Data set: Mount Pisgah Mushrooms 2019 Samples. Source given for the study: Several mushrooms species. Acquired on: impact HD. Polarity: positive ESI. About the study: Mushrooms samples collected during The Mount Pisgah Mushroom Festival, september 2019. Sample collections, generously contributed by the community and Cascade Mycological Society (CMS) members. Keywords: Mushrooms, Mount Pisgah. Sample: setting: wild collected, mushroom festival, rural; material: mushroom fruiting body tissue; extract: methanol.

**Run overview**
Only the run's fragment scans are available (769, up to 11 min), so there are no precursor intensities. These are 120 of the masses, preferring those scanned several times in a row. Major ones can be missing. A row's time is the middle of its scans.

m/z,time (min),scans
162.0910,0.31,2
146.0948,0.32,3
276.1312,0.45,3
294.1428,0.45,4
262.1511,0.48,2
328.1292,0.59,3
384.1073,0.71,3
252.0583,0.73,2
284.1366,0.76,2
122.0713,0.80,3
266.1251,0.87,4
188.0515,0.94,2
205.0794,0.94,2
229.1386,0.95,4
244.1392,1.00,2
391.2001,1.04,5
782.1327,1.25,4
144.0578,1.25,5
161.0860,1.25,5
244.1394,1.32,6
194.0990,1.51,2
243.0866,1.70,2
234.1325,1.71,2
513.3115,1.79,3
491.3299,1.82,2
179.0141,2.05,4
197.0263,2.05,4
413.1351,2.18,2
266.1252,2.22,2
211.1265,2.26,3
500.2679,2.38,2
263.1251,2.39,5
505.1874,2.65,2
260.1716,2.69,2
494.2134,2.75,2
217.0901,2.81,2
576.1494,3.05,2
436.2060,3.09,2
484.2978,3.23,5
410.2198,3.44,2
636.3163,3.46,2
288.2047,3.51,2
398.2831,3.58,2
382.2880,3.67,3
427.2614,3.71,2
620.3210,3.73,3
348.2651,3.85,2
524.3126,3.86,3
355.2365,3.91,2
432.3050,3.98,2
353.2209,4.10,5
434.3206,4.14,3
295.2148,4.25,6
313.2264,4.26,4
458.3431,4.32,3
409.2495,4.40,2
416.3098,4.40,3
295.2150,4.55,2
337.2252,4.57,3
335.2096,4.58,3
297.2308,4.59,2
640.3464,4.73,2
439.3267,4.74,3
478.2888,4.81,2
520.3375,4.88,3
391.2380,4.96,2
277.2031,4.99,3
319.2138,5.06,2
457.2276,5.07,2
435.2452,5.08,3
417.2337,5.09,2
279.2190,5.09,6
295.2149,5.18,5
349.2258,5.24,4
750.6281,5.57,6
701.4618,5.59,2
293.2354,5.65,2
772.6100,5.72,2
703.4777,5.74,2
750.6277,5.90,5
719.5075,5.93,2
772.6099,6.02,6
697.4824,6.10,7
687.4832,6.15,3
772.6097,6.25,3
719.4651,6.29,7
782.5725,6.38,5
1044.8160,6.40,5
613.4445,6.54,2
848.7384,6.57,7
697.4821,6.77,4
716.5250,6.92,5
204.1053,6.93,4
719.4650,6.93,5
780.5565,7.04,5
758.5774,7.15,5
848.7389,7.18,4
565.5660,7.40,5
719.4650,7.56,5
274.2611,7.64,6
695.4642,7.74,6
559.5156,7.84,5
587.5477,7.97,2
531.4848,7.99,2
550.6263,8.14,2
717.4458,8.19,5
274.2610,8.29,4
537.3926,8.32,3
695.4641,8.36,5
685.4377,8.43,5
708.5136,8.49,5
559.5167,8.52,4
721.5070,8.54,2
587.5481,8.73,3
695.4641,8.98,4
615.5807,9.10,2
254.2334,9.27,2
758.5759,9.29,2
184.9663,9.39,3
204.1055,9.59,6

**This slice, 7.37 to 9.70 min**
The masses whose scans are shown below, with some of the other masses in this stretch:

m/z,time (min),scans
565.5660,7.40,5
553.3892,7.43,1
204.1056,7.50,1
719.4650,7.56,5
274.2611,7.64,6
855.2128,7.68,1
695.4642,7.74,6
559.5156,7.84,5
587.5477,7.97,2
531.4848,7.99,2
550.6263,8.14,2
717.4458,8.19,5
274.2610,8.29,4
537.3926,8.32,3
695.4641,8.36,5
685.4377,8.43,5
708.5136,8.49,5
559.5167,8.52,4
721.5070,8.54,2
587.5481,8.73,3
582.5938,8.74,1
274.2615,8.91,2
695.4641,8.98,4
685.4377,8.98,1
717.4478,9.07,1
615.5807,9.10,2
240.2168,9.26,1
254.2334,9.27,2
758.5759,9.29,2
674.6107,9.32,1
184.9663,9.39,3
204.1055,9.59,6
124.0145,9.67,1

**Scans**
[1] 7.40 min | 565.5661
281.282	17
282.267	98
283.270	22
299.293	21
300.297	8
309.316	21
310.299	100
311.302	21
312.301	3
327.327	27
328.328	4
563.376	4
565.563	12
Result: Tentative formulas, best first: C36H73N2O2+, score 0.38.

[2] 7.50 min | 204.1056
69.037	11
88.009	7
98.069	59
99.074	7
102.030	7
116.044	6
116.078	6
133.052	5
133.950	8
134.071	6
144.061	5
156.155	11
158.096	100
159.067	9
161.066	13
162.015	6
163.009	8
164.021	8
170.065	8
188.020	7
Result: Not annotated.

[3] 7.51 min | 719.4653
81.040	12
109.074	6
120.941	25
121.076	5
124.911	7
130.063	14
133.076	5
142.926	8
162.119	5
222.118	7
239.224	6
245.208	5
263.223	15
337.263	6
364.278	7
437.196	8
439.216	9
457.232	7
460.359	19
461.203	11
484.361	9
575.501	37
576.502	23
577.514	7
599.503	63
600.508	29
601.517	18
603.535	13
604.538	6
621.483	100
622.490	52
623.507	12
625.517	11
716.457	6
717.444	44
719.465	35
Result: Tentative composition C39H69NaO8P+.
Annotated peaks: 719.465 = C39H69NaO8P+ (precursor); 622.490 = C39H67NaO4+•; 621.483 = C39H66NaO4+ (loss of H3PO4); 599.503 = C37H68NaO4+; 457.232 = C21H39NaO7P+; 263.223 = C14H31O4+

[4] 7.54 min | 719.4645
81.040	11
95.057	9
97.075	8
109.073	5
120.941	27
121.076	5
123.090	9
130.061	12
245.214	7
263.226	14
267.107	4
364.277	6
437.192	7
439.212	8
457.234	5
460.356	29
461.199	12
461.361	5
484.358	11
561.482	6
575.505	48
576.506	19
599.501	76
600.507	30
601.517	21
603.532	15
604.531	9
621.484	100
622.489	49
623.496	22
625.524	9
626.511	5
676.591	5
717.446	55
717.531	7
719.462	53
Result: Likely formula C39H69O8P ([M+Na]+, ion C39H69NaO8P+). Class: Glycerophospholipids.
Annotated peaks: 719.462 = C39H69NaO8P+ (precursor); 621.484 = C39H66NaO4+ (loss of H3PO4); 599.501 = C37H68NaO4+; 575.505 = C37H67O4+; 460.356 = C29H48O4+•

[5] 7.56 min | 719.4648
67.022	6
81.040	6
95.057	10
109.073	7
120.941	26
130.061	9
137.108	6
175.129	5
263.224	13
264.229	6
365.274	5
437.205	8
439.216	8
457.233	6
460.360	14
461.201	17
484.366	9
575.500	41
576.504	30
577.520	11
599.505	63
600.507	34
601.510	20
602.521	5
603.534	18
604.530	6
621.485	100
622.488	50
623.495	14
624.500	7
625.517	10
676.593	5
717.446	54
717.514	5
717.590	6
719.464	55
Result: Likely formula C39H69O8P ([M+Na]+, ion C39H69NaO8P+).

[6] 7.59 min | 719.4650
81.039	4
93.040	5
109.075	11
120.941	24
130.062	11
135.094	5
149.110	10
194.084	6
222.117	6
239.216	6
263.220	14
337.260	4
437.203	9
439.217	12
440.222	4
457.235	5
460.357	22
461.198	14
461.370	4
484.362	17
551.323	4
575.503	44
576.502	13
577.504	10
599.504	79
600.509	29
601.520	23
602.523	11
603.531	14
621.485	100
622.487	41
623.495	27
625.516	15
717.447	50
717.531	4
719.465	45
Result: Likely the lipid PA 36:4 (C39H69O8P, [M+Na]+). This scan alone may not settle the call.
Annotated peaks: 719.465 = C39H69NaO8P+ (precursor); 621.485 = C39H66NaO4+ (loss of H3PO4); 599.504 = C37H68NaO4+; 460.357 = C29H48O4+•; 457.235 = C23H38O7P+; 263.220 = C14H31O4+

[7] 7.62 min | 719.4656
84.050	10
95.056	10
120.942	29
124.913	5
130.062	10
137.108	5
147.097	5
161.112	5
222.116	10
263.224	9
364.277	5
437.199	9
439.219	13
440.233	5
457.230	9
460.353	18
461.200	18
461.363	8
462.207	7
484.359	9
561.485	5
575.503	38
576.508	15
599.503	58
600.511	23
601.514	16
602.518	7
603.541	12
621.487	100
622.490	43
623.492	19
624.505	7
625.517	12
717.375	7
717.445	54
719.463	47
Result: Likely formula C39H69O8P ([M+Na]+, ion C39H69NaO8P+). Class: Glycerophospholipids.
Annotated peaks: 719.463 = C39H69NaO8P+ (precursor); 621.487 = C39H66NaO4+ (loss of H3PO4); 599.503 = C37H68NaO4+; 461.363 = C29H49O4+; 457.230 = C21H39NaO7P+

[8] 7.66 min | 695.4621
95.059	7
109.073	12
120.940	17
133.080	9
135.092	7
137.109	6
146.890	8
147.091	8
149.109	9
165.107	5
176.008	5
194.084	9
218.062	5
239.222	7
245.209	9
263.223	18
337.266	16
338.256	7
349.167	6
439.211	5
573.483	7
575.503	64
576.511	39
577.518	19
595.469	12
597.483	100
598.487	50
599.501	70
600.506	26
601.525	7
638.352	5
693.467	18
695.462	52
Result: Likely the lipid PA 34:2 (C37H69O8P, [M+Na]+). This scan alone may not settle the call.
Annotated peaks: 695.462 = C37H69NaO8P+ (precursor); 599.501 = C37H68NaO4+ (loss of HO4P); 597.483 = C37H66NaO4+ (loss of H3PO4); 575.503 = C35H68NaO4+; 573.483 = C35H66NaO4+; 263.223 = C14H31O4+

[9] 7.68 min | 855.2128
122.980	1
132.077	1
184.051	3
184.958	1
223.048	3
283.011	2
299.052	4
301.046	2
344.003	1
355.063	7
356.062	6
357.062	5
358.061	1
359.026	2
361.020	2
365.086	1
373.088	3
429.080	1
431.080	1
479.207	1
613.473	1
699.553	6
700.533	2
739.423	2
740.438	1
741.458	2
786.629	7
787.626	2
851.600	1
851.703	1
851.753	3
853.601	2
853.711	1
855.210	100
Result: Tentative composition C42H40NaO18+.
Annotated peaks: 855.210 = C42H40NaO18+ (precursor); 431.080 = C15H20NaO13+; 361.020 = C16H9O10+; 359.026 = C13H11O12+; 355.063 = C13H16NaO10+; 301.046 = C17H10NaO4+; 299.052 = C14H12NaO6+; 184.051 = C12H8O2+•

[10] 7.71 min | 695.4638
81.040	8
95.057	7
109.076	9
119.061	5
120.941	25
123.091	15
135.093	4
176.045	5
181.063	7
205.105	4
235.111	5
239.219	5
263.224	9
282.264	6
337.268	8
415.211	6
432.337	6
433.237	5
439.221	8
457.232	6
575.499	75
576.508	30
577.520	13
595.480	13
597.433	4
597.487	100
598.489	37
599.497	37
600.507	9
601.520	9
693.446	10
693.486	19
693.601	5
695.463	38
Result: Lipid PA 34:2 (C37H69O8P, [M+Na]+); chains and positions are not fixed. This scan alone may not settle the call.
Annotated peaks: 695.463 = C37H69NaO8P+ (precursor); 597.487 = C37H66NaO4+ (loss of H3PO4); 595.480 = C34H69NaO4P+ (loss of C3O4); 575.499 = C35H68NaO4+; 457.232 = C21H39NaO7P+; 439.221 = C21H37NaO6P+; 433.237 = C21H38O7P+; 235.111 = C17H15O+

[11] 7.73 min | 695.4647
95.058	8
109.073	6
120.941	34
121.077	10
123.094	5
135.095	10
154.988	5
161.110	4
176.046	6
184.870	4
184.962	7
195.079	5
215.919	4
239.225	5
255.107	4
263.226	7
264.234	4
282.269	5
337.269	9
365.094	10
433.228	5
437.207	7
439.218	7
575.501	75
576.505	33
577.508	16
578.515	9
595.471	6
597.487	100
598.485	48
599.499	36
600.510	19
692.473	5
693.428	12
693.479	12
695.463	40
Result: Likely the lipid PA 34:2 (C37H69O8P, [M+Na]+).
Annotated peaks: 695.463 = C37H69NaO8P+ (precursor); 599.499 = C37H68NaO4+ (loss of HO4P); 597.487 = C37H66NaO4+ (loss of H3PO4); 575.501 = C35H68NaO4+; 437.207 = C21H35NaO6P+; 184.962 = C4H3NaO5P+; 154.988 = C4H5NaO3P+

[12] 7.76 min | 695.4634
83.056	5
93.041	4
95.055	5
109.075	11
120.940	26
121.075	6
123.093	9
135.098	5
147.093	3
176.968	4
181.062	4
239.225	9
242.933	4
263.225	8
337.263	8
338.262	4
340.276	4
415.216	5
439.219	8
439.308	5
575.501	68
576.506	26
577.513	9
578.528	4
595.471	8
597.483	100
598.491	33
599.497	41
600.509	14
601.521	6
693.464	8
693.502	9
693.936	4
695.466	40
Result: Likely the lipid PA 34:2 (C37H69O8P, [M+Na]+).
Annotated peaks: 695.466 = C37H69NaO8P+ (precursor); 598.491 = C37H67NaO4+•; 597.483 = C37H66NaO4+ (loss of H3PO4); 575.501 = C35H68NaO4+

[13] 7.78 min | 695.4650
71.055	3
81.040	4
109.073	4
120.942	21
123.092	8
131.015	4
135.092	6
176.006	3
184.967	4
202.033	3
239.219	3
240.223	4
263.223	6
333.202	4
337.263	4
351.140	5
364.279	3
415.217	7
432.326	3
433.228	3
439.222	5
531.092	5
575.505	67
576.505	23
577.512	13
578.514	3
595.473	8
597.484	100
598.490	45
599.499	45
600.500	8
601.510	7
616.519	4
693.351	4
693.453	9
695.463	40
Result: Likely the lipid PA 34:2 (C37H69O8P, [M+Na]+).
Annotated peaks: 695.463 = C37H69NaO8P+ (precursor); 599.499 = C37H68NaO4+ (loss of HO4P); 597.484 = C37H66NaO4+ (loss of H3PO4); 439.222 = C21H37NaO6P+; 263.223 = C14H31O4+

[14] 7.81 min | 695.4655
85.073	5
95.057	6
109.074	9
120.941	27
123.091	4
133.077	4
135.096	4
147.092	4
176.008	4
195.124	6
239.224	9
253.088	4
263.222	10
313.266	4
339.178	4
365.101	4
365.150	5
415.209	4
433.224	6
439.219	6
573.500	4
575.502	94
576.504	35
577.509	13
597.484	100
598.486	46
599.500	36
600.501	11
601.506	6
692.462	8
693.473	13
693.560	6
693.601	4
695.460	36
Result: Likely formula C37H69O8P ([M+Na]+, ion C37H69NaO8P+). This scan alone may not settle the call.
Annotated peaks: 695.460 = C37H69NaO8P+ (precursor); 599.500 = C37H68NaO4+ (loss of HO4P); 597.484 = C37H66NaO4+ (loss of H3PO4); 575.502 = C35H68NaO4+; 263.222 = C14H31O4+

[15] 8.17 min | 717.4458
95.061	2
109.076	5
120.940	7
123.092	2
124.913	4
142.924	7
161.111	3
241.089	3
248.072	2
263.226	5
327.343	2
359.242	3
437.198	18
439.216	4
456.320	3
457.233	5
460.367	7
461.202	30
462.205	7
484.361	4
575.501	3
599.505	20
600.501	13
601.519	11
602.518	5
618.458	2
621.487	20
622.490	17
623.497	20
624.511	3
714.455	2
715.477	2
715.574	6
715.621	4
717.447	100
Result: Tentative composition C39H67NaO8P+. This scan alone may not settle the call.

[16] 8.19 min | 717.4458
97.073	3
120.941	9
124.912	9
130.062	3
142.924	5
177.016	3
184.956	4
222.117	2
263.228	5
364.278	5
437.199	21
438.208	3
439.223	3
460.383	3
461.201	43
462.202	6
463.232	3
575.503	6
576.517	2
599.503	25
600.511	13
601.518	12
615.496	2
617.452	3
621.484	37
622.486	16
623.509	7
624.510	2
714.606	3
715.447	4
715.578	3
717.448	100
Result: Tentative composition C39H67NaO8P+. This scan alone may not settle the call.

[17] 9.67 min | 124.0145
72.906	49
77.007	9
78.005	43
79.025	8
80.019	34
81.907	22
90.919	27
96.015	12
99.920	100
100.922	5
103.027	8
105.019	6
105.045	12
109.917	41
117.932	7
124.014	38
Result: Not annotated.

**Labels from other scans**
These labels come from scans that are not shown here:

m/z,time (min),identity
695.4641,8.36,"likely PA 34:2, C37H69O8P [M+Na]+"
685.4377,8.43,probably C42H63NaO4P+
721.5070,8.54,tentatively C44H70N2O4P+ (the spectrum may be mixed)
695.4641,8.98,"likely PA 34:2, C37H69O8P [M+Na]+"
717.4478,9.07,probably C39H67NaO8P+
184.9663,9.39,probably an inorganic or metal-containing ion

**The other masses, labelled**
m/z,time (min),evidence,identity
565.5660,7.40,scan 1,unknown
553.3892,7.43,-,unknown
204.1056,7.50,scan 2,unknown
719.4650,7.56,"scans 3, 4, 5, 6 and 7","likely PA 36:4, C39H69O8P [M+Na]+"
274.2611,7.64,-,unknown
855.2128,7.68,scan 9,tentatively C42H40NaO18+
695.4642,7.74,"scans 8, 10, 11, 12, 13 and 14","likely PA 34:2, C37H69O8P [M+Na]+"
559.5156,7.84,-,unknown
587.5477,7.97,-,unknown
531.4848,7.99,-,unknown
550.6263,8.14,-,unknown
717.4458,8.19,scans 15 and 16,tentatively C39H67NaO8P+
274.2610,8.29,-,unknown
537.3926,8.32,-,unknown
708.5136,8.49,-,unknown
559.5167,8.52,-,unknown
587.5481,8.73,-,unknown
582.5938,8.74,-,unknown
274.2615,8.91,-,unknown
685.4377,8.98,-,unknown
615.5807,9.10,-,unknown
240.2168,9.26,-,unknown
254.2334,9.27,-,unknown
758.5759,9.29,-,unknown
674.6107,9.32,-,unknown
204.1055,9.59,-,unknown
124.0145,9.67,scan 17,unknown